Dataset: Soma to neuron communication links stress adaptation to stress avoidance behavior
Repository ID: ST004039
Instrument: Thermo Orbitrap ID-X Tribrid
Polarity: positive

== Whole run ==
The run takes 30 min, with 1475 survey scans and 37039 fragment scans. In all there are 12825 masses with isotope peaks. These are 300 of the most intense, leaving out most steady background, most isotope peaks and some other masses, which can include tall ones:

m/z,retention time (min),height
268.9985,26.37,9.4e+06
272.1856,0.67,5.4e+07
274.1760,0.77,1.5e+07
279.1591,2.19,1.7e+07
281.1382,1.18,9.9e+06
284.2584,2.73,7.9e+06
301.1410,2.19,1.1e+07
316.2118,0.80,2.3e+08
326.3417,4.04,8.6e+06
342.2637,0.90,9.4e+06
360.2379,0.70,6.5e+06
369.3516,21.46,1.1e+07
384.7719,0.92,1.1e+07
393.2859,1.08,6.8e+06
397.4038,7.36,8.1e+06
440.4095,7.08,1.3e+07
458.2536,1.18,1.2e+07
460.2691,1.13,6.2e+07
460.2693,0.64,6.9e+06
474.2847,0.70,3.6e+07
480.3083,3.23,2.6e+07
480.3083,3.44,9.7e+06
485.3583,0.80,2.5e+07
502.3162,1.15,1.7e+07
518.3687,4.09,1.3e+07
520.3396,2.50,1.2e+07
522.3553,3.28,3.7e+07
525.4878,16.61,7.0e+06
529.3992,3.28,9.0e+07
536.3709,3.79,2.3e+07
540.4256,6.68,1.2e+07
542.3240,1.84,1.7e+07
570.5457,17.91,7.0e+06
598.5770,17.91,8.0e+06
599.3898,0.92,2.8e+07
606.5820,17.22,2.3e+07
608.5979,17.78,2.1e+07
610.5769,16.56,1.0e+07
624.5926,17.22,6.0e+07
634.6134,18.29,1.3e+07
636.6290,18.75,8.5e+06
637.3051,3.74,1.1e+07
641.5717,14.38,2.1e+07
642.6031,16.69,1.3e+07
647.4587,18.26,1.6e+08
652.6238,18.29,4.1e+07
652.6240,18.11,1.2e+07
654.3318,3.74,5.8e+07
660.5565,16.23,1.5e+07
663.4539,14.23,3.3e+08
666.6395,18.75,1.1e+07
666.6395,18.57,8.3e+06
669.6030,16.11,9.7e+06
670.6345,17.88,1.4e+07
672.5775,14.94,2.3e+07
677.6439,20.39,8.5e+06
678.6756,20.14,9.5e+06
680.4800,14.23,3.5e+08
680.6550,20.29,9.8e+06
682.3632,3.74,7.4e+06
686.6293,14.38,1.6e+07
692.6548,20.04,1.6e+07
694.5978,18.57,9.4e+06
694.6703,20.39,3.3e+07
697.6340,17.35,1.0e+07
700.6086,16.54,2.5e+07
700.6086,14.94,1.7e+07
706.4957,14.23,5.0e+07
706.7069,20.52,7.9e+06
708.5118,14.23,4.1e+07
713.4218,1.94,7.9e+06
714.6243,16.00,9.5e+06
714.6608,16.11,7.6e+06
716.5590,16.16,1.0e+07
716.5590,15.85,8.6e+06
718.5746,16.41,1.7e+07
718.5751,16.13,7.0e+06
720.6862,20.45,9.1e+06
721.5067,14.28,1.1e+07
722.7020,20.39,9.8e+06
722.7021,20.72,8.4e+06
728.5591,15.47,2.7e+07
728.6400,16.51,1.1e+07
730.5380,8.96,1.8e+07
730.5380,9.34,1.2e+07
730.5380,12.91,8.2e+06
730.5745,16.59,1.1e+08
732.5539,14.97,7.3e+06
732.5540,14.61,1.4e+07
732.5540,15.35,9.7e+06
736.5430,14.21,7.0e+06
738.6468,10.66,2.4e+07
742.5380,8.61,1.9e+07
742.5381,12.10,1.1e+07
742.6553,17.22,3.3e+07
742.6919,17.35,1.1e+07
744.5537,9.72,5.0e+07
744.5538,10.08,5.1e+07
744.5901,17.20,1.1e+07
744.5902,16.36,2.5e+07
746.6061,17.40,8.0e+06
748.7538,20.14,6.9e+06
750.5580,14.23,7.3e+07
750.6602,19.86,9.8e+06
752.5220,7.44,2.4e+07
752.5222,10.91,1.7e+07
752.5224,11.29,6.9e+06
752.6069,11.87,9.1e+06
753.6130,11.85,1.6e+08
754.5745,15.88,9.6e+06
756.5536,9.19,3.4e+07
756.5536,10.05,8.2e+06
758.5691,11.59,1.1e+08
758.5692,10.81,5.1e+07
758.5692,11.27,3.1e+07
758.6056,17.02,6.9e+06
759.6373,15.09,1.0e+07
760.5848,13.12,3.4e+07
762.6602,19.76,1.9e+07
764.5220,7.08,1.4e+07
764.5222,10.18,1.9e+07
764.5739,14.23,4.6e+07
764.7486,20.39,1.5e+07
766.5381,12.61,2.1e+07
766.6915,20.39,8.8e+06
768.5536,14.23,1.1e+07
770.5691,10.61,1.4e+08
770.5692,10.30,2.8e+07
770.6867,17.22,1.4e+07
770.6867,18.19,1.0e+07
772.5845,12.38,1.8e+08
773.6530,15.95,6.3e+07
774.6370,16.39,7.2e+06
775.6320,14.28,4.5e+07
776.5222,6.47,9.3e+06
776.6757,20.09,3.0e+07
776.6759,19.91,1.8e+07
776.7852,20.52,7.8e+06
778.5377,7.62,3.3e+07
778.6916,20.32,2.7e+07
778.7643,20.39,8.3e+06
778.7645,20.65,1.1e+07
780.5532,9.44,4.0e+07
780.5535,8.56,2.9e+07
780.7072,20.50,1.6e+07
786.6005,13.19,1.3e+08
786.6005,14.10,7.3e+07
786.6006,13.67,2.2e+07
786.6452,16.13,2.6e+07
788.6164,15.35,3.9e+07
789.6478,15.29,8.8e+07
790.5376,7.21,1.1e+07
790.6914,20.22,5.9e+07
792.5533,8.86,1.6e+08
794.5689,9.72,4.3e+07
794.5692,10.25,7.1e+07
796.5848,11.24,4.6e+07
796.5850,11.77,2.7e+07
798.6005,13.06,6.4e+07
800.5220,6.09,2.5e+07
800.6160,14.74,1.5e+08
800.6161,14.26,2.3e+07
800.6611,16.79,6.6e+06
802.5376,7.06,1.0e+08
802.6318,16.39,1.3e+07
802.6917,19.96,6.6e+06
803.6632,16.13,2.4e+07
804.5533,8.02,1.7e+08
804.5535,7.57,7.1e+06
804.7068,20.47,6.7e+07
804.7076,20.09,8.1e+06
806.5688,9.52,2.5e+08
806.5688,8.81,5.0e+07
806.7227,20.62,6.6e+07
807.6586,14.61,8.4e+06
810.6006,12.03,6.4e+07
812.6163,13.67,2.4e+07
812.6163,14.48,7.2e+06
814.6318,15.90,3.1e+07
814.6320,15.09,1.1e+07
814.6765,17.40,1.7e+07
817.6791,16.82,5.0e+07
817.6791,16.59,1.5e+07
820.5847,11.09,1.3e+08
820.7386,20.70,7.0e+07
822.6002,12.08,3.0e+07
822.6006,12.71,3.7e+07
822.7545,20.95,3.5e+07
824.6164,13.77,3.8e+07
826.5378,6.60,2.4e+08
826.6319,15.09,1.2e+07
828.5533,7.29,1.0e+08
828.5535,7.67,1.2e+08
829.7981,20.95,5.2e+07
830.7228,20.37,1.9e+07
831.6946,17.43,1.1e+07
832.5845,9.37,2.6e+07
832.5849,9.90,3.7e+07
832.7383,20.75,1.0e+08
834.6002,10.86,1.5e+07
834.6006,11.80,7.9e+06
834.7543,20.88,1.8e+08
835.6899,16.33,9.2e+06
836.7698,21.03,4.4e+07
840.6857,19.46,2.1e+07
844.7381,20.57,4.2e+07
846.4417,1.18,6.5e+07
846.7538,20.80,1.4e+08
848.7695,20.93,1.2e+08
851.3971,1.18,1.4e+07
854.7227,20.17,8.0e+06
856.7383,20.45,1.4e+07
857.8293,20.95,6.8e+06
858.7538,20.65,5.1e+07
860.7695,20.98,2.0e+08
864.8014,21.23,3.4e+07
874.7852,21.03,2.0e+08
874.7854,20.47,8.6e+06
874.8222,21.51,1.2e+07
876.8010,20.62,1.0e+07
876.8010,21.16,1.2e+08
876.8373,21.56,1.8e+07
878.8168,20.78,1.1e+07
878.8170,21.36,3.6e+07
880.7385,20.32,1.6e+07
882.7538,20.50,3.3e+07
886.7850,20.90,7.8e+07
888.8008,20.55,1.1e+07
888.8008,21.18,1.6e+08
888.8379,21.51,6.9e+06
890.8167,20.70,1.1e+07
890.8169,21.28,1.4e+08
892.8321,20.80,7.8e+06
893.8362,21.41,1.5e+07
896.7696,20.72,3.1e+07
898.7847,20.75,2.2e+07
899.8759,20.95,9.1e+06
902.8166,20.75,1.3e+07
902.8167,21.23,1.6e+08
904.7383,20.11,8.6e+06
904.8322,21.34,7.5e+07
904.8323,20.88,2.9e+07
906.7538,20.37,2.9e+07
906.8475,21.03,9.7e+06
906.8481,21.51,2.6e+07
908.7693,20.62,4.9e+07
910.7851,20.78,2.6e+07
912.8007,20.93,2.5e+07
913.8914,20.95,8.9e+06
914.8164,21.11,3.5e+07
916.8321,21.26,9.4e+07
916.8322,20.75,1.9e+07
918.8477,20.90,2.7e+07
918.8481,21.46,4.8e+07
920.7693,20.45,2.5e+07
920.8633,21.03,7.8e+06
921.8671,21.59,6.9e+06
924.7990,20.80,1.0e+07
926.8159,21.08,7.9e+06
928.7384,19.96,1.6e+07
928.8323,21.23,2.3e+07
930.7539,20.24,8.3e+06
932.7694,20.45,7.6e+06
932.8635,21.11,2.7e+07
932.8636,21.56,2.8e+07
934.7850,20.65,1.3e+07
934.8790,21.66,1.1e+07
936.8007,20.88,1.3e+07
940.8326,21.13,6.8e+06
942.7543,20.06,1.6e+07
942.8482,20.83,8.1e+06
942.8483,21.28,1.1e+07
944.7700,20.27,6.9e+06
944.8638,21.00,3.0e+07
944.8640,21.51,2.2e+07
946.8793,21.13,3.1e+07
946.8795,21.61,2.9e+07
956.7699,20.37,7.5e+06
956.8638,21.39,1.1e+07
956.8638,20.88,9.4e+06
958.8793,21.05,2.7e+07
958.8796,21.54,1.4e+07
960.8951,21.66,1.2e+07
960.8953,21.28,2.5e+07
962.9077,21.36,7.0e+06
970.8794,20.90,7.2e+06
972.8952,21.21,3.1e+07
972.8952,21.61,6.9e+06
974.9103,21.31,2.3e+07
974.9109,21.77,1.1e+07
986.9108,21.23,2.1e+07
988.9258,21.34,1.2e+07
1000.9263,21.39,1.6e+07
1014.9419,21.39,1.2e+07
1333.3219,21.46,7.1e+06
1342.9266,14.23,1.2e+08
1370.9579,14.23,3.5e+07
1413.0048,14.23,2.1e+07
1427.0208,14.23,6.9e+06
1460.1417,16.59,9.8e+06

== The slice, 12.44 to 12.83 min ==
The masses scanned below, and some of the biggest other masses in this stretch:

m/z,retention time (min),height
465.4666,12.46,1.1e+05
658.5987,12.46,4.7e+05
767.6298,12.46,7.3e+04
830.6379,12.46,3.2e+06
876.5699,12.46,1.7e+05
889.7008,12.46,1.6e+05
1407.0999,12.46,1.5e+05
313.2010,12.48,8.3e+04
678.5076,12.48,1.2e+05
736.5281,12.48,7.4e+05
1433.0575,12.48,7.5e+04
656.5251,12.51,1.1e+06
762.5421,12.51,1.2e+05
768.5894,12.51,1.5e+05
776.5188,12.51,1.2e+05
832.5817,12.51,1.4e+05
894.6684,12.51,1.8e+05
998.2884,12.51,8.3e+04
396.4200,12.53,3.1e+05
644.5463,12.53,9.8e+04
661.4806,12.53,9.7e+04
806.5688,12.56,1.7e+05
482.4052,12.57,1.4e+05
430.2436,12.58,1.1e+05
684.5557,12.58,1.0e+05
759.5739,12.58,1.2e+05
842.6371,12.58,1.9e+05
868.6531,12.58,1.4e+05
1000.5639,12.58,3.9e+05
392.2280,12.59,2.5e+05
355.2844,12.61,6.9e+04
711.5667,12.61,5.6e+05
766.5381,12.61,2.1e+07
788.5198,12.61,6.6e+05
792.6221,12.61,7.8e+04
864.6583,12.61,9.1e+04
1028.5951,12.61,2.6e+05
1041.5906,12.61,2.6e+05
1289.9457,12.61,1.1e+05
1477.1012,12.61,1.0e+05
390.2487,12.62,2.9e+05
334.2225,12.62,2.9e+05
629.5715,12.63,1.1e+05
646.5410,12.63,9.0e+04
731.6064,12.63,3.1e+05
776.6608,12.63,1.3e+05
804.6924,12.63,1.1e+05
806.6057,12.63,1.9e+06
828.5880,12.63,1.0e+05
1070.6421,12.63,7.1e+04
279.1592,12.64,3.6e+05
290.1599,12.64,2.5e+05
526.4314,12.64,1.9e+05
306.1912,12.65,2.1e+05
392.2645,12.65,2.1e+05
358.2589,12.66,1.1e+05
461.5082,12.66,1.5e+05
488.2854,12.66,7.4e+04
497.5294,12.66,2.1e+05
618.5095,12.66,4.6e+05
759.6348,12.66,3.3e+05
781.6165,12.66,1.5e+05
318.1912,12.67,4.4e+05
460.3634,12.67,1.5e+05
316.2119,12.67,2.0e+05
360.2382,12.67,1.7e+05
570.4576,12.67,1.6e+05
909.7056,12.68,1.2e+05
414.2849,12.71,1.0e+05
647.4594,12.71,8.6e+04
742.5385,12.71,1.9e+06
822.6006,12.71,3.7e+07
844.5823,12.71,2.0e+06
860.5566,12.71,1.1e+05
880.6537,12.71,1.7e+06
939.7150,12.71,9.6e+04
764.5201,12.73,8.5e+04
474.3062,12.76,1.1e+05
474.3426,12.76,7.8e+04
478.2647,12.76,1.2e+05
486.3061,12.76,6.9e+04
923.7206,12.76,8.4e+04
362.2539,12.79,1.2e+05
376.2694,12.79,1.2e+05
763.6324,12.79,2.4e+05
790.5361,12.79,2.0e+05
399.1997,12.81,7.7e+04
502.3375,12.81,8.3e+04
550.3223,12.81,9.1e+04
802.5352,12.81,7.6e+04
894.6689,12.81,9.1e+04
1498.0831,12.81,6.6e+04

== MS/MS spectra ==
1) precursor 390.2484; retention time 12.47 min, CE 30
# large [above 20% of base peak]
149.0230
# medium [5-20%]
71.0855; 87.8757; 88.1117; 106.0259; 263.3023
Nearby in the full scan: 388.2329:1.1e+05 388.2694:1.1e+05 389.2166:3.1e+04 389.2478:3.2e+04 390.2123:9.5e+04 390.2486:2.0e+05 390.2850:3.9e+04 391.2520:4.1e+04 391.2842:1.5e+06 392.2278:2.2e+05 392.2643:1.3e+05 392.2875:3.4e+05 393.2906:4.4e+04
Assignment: Ion formula probably C19H36NO7+. Another ion of the same compound would help confirm this.
Fragment ions: 149.0230: C8H5O3+; 88.1117: C5H14N+; 71.0855: C5H11+

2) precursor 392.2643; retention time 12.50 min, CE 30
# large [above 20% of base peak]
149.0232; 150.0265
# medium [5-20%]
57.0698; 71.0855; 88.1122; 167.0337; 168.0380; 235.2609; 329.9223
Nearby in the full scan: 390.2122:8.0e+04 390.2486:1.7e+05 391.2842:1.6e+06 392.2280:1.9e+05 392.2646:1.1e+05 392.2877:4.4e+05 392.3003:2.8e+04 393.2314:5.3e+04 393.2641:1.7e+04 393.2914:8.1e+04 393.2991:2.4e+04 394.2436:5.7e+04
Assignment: Fragments with one fitting formula: 88.1122 C5H14N+, 71.0855 C5H11+, 57.0698 C4H9+. Formula: undetermined. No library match. The spectrum may be mixed.

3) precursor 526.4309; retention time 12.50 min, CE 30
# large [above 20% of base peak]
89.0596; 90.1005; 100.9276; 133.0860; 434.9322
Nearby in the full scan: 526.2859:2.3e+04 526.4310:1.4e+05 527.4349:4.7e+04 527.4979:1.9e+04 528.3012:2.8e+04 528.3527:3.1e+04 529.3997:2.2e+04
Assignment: Ion formula probably C27H60NO8+. This scan alone may not settle the call.

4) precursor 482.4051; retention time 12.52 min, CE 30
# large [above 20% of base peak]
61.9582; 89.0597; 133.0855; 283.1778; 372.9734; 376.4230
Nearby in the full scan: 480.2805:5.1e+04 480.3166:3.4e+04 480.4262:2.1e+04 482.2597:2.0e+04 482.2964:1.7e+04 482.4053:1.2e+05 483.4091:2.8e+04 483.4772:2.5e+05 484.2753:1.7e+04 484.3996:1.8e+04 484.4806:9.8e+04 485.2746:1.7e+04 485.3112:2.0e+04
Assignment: C25H56NO7+; most likely C25H52O7 as [M+NH4]+. No structure assigned. Likely class: Organooxygen compounds. This scan alone may not settle the call.
Possible structures for C25H52O7 [M+NH4]+ (probability): CCCCCCCCCCCCCOCCOCCOCCOCCOCCOCCO 25%; CCCCCCCCCCCC(C)OCCOCCOCCOCCOCCOCCO (in silico) 5%; not listed 70%

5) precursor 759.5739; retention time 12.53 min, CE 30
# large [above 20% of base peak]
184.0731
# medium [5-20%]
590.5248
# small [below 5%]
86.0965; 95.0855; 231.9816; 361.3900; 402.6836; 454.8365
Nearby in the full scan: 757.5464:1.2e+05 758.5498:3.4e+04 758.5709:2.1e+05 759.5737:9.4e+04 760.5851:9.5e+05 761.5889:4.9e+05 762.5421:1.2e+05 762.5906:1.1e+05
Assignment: Ion formula probably C42H81NO8P+.

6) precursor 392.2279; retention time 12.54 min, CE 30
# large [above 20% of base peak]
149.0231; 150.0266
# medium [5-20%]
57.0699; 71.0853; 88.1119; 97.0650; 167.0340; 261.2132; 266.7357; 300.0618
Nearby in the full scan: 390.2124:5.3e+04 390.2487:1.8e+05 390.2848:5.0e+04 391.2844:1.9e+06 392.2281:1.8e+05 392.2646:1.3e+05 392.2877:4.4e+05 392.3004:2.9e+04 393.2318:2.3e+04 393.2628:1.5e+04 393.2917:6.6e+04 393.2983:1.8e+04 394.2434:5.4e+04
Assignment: Ion formula probably C18H34NO8+. This spectrum alone may not be enough to confirm it. The spectrum may be mixed.
Fragment ions: 167.0340: C8H7O4+; 149.0231: C8H5O3+; 97.0650: C6H9O+; 71.0853: C5H11+; 57.0699: C4H9+

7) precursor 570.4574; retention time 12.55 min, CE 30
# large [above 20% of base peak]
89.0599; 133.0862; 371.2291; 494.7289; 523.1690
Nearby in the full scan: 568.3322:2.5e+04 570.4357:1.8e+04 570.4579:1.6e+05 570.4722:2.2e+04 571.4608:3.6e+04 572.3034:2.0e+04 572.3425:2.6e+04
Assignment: C29H64NO9+; most likely C29H60O9 as [M+NH4]+. No structure assigned. Likely class: Organooxygen compounds. This scan alone may not settle the call.
Possible structures for C29H60O9 [M+NH4]+ (probability): CCCCCCCCCCCCCOCCOCCOCCOCCOCCOCCOCCOCCO 29%; CC(C)CCCCCCCCCCOCCOCCOCCOCCOCCOCCOCCOCCO 4%; CCCCCCCCCCCCOCC(C)OCCOCCOCCOCCOCCOCCOCCO 3%; not listed 64%
Fragment ions: 133.0862: C6H13O3+; 89.0599: C4H9O2+

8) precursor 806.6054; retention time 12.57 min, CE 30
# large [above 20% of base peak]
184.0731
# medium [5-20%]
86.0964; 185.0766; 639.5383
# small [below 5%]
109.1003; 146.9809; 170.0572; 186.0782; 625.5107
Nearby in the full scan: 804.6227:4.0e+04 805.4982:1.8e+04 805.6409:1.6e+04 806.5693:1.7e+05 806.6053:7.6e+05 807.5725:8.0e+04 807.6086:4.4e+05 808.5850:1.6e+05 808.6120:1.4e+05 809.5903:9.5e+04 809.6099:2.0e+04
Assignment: C47H85NO7P+; most likely C47H84NO7P as [M+H]+. No structure assigned. Likely class: Glycerophospholipids. This scan alone may not settle the call.
Fragment ions: 639.5383: C45H69NO+•; 184.0731: C5H15NO4P+; 170.0572: C4H13NO4P+; 86.0964: C5H12N+

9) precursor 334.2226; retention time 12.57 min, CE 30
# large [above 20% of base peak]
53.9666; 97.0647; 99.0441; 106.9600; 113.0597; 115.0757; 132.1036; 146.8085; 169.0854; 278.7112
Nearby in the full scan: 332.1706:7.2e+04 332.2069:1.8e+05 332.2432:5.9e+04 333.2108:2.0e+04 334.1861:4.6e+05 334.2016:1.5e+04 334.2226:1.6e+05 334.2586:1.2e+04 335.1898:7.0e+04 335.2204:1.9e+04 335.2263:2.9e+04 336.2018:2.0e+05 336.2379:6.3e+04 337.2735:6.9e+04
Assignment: Ion formula C16H32NO6+; adduct and structure open. This scan alone may not settle the call. The spectrum may be mixed.
Fragment ions: 169.0854: C9H13O3+; 115.0757: C6H11O2+; 113.0597: C6H9O2+; 99.0441: C5H7O2+; 97.0647: C6H9O+

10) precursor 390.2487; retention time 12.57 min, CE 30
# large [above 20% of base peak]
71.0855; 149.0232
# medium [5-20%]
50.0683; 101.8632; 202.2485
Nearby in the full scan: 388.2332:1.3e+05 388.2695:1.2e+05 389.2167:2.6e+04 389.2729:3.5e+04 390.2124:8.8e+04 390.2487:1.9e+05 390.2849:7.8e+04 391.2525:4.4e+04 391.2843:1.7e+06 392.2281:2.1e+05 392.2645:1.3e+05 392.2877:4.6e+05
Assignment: Ion formula probably C19H36NO7+. Another ion of the same compound would help confirm this.
Fragment ions: 149.0232: C8H5O3+; 71.0855: C5H11+

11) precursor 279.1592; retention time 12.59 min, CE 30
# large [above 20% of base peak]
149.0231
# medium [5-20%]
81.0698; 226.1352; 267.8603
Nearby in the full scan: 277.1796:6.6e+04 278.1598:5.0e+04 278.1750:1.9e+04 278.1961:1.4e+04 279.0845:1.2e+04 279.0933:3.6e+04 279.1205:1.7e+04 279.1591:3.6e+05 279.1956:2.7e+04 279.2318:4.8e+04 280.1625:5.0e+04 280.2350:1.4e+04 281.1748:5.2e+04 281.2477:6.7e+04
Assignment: C16H23O4+; most likely C16H22O4 as [M+H]+. No structure assigned. Likely class: Benzene and substituted derivatives.
Possible structures for C16H22O4 [M+H]+ (probability): Dibutyl phthalate, CCCCOC(=O)c1ccccc1C(=O)OCCCC 26%; Diisobutyl phthalate, CC(C)COC(=O)c1ccccc1C(=O)OCC(C)C 4%; Octyl hydrogen phthalate, CCCCCCCCOC(=O)c1ccccc1C(=O)O 3%; not listed 67%
Fragment ions: 149.0231: C8H5O3+; 81.0698: C6H9+

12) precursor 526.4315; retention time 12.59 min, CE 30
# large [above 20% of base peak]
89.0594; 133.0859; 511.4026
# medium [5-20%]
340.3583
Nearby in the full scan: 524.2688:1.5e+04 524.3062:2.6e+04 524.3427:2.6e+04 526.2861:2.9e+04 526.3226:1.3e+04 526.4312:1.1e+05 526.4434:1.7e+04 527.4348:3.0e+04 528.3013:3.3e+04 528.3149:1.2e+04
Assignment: Ion formula probably C27H60NO8+.

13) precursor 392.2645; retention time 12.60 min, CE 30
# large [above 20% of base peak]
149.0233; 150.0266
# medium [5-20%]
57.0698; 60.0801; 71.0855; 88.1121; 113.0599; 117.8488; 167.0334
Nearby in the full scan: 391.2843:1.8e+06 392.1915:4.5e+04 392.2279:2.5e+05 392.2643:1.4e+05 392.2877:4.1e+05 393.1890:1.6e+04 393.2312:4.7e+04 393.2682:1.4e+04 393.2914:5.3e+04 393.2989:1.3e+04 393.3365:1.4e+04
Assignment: Fragments with one fitting formula: 113.0599 C6H9O2+, 88.1121 C5H14N+, 71.0855 C5H11+, 57.0698 C4H9+. Formula: undetermined. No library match. The spectrum may be mixed.

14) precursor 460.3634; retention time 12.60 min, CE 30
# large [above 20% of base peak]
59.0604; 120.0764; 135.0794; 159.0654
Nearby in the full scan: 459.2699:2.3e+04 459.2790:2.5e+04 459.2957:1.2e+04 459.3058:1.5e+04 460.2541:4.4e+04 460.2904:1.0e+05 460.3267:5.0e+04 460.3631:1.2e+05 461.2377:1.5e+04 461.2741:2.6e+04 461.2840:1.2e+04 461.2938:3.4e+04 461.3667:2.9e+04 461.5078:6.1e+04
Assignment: Ion formula probably C25H50NO6+. The spectrum may be mixed.
Fragment ions: 159.0654: C7H11O4+; 135.0794: C9H11O+

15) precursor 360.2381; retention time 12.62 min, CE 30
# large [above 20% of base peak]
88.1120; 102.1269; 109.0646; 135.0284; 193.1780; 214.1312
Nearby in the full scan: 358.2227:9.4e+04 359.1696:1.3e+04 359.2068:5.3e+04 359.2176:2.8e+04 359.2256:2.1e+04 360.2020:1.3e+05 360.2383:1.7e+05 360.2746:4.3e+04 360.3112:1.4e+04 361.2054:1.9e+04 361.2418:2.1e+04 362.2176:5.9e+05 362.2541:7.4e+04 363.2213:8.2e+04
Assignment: Ion formula probably C18H34NO6+. Another ion of the same compound would help confirm this. The spectrum may be mixed.
Fragment ions: 135.0284: C4H7O5+; 109.0646: C7H9O+; 102.1269: C6H16N+; 88.1120: C5H14N+

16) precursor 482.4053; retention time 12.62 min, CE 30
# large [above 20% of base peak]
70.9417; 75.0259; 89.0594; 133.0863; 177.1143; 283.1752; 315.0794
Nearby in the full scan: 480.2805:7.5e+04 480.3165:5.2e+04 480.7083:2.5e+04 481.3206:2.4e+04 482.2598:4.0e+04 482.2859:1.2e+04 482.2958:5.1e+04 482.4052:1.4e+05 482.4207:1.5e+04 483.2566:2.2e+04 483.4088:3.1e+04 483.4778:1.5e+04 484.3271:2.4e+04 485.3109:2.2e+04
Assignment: Ion formula C25H56NO7+; adduct and structure open. Likely class: Organooxygen compounds.
Fragment ions: 283.1752: C12H27O7+

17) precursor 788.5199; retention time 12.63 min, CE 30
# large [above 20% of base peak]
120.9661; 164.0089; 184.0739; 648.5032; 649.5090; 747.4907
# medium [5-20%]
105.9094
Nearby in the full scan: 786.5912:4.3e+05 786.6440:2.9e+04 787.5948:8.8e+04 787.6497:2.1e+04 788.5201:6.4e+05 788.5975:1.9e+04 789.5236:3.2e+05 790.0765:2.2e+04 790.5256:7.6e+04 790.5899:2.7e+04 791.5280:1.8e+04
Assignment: C43H76NNaO8P+; most likely C43H76NO8P as [M+Na]+. No structure assigned. Likely class: Glycerophospholipids. This scan alone may not settle the call.
Fragment ions: 747.4907: C41H73NaO8P+ (loss of C2H3N); 164.0089: C2H8NNaO4P+

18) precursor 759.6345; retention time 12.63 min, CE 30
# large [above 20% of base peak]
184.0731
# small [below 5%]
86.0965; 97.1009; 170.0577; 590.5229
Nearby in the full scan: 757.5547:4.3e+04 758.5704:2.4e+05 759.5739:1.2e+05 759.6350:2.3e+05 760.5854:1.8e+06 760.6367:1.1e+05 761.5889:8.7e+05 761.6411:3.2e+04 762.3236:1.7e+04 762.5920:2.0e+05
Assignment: Fragments are those of a sphingomyelin. Mass fits SM 38:1;O2, C43H87N2O6P, as [M+H]+.
Fragment ions: 184.0731: C5H15NO4P+

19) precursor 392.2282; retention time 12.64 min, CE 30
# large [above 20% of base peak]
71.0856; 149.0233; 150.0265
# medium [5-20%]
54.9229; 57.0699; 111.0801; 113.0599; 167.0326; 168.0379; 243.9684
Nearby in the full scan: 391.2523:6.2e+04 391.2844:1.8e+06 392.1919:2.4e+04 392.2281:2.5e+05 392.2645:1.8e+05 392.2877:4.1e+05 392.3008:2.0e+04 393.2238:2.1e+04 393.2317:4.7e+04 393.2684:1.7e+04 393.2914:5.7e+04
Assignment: Ion formula probably C18H34NO8+. This spectrum alone may not be enough to confirm it. The spectrum may be mixed.
Fragment ions: 167.0326: C8H7O4+; 149.0233: C8H5O3+; 113.0599: C6H9O2+; 111.0801: C7H11O+; 71.0856: C5H11+; 57.0699: C4H9+

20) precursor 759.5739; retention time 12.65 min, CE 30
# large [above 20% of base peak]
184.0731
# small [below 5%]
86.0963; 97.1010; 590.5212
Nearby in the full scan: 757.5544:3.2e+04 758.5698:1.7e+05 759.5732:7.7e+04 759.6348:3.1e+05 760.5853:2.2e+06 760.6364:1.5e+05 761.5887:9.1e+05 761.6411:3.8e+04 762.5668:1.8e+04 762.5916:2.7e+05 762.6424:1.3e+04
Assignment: Tentatively the lipid PC 34:2 (C42H80NO8P, [M+H]+). The selected precursor is its M+1 isotope peak. The spectrum may be mixed.

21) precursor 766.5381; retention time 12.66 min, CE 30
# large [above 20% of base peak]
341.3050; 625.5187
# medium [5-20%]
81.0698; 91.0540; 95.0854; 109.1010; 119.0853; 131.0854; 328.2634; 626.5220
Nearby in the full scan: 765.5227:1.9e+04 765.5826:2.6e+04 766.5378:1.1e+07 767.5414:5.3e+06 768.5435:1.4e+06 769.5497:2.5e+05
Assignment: phosphatidylethanolamine; PE 38:5; C43H76NO8P; [M+H]+. Only the total of carbons and double bonds is known.
Fragment ions: 625.5187: C41H69O4+; 341.3050: C21H41O3+; 328.2634: C22H34NO+; 131.0854: C10H11+; 119.0853: C9H11+; 109.1010: C8H13+; 95.0854: C7H11+; 91.0540: C7H7+; 81.0698: C6H9+

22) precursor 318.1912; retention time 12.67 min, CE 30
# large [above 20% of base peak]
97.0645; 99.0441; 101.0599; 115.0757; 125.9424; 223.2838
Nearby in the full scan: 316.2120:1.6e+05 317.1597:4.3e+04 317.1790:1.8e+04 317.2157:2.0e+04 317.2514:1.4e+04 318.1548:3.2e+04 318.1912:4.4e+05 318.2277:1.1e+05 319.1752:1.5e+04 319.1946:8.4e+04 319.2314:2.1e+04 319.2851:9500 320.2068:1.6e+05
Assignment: Ion formula probably C15H28NO6+.
Fragment ions: 115.0757: C6H11O2+; 101.0599: C5H9O2+; 99.0441: C5H7O2+; 97.0645: C6H9O+

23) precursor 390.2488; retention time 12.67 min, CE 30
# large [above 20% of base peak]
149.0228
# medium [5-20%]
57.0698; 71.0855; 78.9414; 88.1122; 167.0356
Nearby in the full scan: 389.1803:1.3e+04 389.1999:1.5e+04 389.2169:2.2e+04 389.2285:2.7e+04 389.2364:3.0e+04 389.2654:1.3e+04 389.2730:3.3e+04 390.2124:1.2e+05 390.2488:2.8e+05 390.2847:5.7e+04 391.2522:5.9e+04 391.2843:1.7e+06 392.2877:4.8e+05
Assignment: Fragments with one fitting formula: 149.0228 C8H5O3+, 88.1122 C5H14N+, 71.0855 C5H11+, 57.0698 C4H9+. Commonly read as 149.0228 (phthalate), though other structures fit. Formula: undetermined. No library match.

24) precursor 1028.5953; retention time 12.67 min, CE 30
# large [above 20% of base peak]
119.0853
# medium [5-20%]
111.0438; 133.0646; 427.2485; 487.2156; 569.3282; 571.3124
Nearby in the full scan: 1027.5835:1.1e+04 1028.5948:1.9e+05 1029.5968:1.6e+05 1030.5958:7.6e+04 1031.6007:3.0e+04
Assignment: Fragments with one fitting formula: 119.0853 C9H11+, 111.0438 C6H7O2+. Formula: undetermined. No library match.

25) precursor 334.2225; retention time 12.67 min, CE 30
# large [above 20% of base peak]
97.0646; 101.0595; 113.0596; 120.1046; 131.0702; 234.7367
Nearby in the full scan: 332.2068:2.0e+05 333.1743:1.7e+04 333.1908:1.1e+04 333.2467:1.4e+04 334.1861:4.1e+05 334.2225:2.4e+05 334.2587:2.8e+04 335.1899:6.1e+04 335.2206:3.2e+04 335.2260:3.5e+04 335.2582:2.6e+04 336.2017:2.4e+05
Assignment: Ion formula C16H32NO6+; adduct and structure open.
Fragment ions: 131.0702: C6H11O3+; 113.0596: C6H9O2+; 101.0595: C5H9O2+; 97.0646: C6H9O+

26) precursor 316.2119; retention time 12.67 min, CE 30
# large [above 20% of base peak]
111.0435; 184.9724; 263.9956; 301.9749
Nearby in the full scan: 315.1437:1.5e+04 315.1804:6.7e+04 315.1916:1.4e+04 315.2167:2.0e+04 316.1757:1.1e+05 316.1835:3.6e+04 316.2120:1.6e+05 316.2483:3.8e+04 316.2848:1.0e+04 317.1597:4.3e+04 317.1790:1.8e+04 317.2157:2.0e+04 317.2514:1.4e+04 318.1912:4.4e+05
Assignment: Ion formula probably C16H30NO5+. Some main peaks are unassigned, so the spectrum may be mixed. The spectrum may be mixed.

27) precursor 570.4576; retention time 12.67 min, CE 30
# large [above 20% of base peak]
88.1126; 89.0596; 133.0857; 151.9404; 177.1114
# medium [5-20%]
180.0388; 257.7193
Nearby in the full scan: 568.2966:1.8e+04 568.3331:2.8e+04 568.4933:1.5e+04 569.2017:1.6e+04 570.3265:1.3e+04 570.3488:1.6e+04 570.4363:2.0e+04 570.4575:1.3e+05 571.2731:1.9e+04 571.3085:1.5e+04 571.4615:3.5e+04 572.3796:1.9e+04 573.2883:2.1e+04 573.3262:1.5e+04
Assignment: Ion formula C29H64NO9+; adduct and structure open. Likely class: Organooxygen compounds.
Fragment ions: 177.1114: C8H17O4+; 133.0857: C6H13O3+; 89.0596: C4H9O2+

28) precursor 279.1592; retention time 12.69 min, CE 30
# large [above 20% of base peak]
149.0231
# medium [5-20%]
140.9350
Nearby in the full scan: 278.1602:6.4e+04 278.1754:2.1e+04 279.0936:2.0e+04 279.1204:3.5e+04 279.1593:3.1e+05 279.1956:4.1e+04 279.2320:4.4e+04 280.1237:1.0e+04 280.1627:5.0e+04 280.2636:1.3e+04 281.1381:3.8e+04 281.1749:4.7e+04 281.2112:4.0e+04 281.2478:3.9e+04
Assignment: C16H23O4+; most likely C16H22O4 as [M+H]+. No structure assigned. This scan alone may not settle the call.
Fragment ions: 149.0231: C8H5O3+

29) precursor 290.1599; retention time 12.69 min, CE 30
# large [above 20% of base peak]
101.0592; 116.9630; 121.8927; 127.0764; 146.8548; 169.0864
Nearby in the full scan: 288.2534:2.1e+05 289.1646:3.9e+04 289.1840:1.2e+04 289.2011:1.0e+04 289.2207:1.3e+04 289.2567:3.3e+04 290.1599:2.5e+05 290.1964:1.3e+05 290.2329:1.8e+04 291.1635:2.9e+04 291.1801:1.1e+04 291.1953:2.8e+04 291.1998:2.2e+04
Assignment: Ion formula C13H24NO6+; adduct and structure open. This scan alone may not settle the call.
Fragment ions: 169.0864: C9H13O3+; 101.0592: C5H9O2+

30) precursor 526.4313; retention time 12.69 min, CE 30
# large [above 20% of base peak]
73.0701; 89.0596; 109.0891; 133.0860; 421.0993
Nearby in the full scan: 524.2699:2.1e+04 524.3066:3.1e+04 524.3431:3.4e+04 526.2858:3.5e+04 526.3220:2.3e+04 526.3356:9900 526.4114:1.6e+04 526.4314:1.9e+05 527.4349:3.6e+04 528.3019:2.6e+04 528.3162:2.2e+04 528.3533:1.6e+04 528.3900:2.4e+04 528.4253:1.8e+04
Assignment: Ion formula probably C27H60NO8+.

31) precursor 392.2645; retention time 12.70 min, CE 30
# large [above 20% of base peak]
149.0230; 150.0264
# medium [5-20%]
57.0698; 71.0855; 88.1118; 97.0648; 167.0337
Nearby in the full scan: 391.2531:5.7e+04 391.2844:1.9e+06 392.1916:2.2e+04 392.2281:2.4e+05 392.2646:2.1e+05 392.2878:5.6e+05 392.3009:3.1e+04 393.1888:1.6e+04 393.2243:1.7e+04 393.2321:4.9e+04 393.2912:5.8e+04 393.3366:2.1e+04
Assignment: Ion formula probably C19H38NO7+. Another ion of the same compound would help confirm this. The spectrum may be mixed.
Fragment ions: 167.0337: C8H7O4+; 149.0230: C8H5O3+; 97.0648: C6H9O+; 88.1118: C5H14N+; 71.0855: C5H11+; 57.0698: C4H9+

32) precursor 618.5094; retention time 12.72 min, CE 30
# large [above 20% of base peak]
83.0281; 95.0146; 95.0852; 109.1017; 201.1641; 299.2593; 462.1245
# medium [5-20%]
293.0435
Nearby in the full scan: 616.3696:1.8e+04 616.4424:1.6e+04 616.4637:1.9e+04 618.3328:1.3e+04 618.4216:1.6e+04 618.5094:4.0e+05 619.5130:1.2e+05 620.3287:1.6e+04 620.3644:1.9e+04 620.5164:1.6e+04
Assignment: Ion formula probably C38H68NO5+.
Fragment ions: 299.2593: C21H33N+•; 201.1641: C15H21+; 109.1017: C8H13+; 95.0852: C7H11+

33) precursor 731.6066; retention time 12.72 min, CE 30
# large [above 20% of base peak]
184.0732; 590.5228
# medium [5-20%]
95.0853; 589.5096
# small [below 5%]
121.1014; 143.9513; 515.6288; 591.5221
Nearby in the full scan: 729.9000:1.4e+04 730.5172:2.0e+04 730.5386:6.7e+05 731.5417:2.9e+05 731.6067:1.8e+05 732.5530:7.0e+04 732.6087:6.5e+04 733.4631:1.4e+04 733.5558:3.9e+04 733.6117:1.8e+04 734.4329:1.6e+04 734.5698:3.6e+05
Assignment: Ion formula C41H84N2O6P+; adduct and structure open. Likely class: Sphingolipids.
Fragment ions: 591.5221: C33H72N2O4P+; 184.0732: C5H15NO4P+; 95.0853: C7H11+

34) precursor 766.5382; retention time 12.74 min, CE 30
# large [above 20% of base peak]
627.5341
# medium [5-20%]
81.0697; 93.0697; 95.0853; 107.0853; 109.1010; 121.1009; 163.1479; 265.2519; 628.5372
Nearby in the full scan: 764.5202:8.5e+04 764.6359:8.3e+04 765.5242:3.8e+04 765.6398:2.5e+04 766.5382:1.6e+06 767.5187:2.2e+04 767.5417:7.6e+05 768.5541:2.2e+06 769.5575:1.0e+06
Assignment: Ion formula C43H77NO8P+; adduct and structure open. Likely class: Glycerophospholipids.
Fragment ions: 627.5341: C41H71O4+; 265.2519: C18H33O+; 163.1479: C12H19+; 121.1009: C9H13+; 109.1010: C8H13+; 107.0853: C8H11+; 95.0853: C7H11+; 93.0697: C7H9+; 81.0697: C6H9+

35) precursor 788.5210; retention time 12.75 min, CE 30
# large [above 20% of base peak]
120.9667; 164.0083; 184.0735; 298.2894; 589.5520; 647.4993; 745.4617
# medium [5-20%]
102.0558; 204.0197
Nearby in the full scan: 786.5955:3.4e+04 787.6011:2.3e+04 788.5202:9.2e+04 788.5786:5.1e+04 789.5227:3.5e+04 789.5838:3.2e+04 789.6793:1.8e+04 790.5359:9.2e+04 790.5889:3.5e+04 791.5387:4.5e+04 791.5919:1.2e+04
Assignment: Ion formula C43H76NNaO8P+; adduct and structure open. Another ion of the same compound would help confirm this.
Fragment ions: 647.4993: C41H68NaO4+; 164.0083: C2H8NNaO4P+; 102.0558: C4H8NO2+

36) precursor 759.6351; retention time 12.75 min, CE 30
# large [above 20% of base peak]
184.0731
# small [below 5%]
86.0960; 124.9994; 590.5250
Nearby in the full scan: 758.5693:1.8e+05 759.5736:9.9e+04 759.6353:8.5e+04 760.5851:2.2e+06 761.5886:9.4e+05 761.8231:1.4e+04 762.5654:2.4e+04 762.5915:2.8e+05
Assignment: C43H88N2O6P+; most likely C43H87N2O6P as [M+H]+. No structure assigned.
Fragment ions: 590.5250: C34H73NO4P+; 184.0731: C5H15NO4P+

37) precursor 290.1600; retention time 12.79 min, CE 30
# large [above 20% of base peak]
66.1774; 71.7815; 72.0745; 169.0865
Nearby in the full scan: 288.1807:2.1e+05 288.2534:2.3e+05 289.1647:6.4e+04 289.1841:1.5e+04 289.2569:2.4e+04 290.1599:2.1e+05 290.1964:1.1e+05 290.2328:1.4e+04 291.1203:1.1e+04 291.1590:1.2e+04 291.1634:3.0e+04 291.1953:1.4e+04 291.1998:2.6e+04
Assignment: Ion formula C13H24NO6+; adduct and structure open. This scan alone may not settle the call.
Possible structures for C13H23NO6 [M+H]+ (probability): diethyl 2-[(2S)-4-methyl-1-nitropentan-2-yl]propanedioate, CCOC(=O)C(C(=O)OCC)C(CC(C)C)C[N+](=O)[O-] 24%; not listed 76%
Fragment ions: 169.0865: C9H13O3+

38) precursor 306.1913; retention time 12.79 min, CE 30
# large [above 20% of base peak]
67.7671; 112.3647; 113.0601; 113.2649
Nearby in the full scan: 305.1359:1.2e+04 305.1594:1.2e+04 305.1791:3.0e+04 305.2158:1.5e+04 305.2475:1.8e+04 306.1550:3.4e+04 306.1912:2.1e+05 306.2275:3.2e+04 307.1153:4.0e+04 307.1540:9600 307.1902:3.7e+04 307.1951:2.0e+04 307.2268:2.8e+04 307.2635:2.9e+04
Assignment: Ion formula C14H28NO6+; adduct and structure open. Another ion of the same compound would help confirm this. Some main peaks are unassigned, so the spectrum may be mixed.

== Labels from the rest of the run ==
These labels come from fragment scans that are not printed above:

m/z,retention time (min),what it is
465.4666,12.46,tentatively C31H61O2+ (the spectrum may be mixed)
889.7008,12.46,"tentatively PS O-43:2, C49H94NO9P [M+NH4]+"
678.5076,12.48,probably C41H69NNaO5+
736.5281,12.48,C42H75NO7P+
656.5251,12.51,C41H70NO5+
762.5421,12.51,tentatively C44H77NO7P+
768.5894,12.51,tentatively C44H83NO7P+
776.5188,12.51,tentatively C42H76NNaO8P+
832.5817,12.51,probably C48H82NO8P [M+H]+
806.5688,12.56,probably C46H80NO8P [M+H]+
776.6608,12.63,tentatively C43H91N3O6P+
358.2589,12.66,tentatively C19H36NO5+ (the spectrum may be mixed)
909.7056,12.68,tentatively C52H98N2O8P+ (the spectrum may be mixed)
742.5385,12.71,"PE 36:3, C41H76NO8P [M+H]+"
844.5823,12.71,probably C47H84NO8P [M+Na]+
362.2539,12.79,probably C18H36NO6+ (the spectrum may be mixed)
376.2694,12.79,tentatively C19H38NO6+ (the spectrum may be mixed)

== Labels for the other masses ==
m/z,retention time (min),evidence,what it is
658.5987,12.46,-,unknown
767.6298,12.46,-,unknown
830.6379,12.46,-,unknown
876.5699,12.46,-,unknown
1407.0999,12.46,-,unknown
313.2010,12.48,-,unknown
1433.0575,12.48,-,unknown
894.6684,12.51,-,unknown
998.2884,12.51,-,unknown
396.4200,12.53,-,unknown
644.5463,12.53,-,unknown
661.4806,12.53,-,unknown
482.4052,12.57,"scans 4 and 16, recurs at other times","probably C25H52O7 [M+NH4]+ (perhaps background, or a peak's tail)"
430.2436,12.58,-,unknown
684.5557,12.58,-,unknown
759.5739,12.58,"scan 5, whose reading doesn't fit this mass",unknown
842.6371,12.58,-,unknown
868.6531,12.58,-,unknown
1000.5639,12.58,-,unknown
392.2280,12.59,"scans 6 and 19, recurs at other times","tentatively C18H34NO8+ (the spectrum may be mixed) (perhaps background, or a peak's tail)"
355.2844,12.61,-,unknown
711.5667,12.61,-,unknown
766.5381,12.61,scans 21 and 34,"PE 38:5, C43H76NO8P [M+H]+"
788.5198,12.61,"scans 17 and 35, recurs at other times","probably C43H76NO8P [M+Na]+ (perhaps background, or a peak's tail)"
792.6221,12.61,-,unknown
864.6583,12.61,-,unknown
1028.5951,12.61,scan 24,unknown
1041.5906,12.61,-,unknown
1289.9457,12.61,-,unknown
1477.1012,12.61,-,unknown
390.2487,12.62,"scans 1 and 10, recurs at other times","tentatively C19H36NO7+ (perhaps background, or a peak's tail)"
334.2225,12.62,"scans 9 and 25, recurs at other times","probably C16H32NO6+ (the spectrum may be mixed) (perhaps background, or a peak's tail)"
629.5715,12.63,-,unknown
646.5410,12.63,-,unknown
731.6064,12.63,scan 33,C41H84N2O6P+
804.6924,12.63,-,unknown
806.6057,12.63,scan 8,probably C47H84NO7P [M+H]+
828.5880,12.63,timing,probably [M+Na]+ of the molecule that gives 806.6057 (C47H84NO7P)
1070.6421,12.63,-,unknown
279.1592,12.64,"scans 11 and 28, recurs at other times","probably C16H22O4 [M+H]+ (perhaps background, or a peak's tail)"
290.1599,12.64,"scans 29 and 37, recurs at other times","probably C13H24NO6+ (perhaps background, or a peak's tail)"
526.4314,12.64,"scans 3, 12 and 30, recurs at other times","tentatively C27H60NO8+ (perhaps background, or a peak's tail)"
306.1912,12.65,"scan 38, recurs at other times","probably C14H28NO6+ (the spectrum may be mixed) (perhaps background, or a peak's tail)"
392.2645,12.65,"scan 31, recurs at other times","tentatively C19H38NO7+ (the spectrum may be mixed) (perhaps background, or a peak's tail)"
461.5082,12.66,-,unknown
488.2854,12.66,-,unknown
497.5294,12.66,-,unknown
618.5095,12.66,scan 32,tentatively C38H68NO5+
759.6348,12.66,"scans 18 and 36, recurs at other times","SM 38:1;O2, C43H87N2O6P [M+H]+ (perhaps background, or a peak's tail)"
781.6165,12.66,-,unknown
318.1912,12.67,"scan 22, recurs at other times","tentatively C15H28NO6+ (perhaps background, or a peak's tail)"
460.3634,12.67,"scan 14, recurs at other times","tentatively C25H50NO6+ (the spectrum may be mixed) (perhaps background, or a peak's tail)"
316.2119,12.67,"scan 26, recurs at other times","tentatively C16H30NO5+ (the spectrum may be mixed) (perhaps background, or a peak's tail)"
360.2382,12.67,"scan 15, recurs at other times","tentatively C18H34NO6+ (the spectrum may be mixed) (perhaps background, or a peak's tail)"
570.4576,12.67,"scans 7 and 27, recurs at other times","probably C29H60O9 [M+NH4]+ (perhaps background, or a peak's tail)"
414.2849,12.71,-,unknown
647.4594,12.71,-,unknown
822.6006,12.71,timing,probably [M+H]+ of the molecule that gives 844.5823 (C47H84NO8P)
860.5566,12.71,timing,probably [M+K]+ of the molecule that gives 844.5823 (C47H84NO8P)
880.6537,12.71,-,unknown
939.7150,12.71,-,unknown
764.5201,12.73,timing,probably [M+Na]+ of the molecule that gives 742.5385 (PE 36:3)
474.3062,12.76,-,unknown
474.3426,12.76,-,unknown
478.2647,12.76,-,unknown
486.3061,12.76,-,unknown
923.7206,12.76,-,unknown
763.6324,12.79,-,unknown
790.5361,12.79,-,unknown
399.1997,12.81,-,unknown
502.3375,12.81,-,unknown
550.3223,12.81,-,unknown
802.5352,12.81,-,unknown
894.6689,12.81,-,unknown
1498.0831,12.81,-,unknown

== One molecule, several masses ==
- At 12.63 min, 2 masses probably come from one molecule, C47H84NO7P: 806.6057 [M+H]+ and 828.5880 [M+Na]+.
- At 12.71 min, 2 masses probably come from one molecule, PE 36:3 (C41H76NO8P): 742.5385 [M+H]+ and 764.5201 [M+Na]+.
- At 12.71 min, 3 masses probably come from one molecule, C47H84NO8P: 844.5823 [M+Na]+, 822.6006 [M+H]+ and 860.5566 [M+K]+.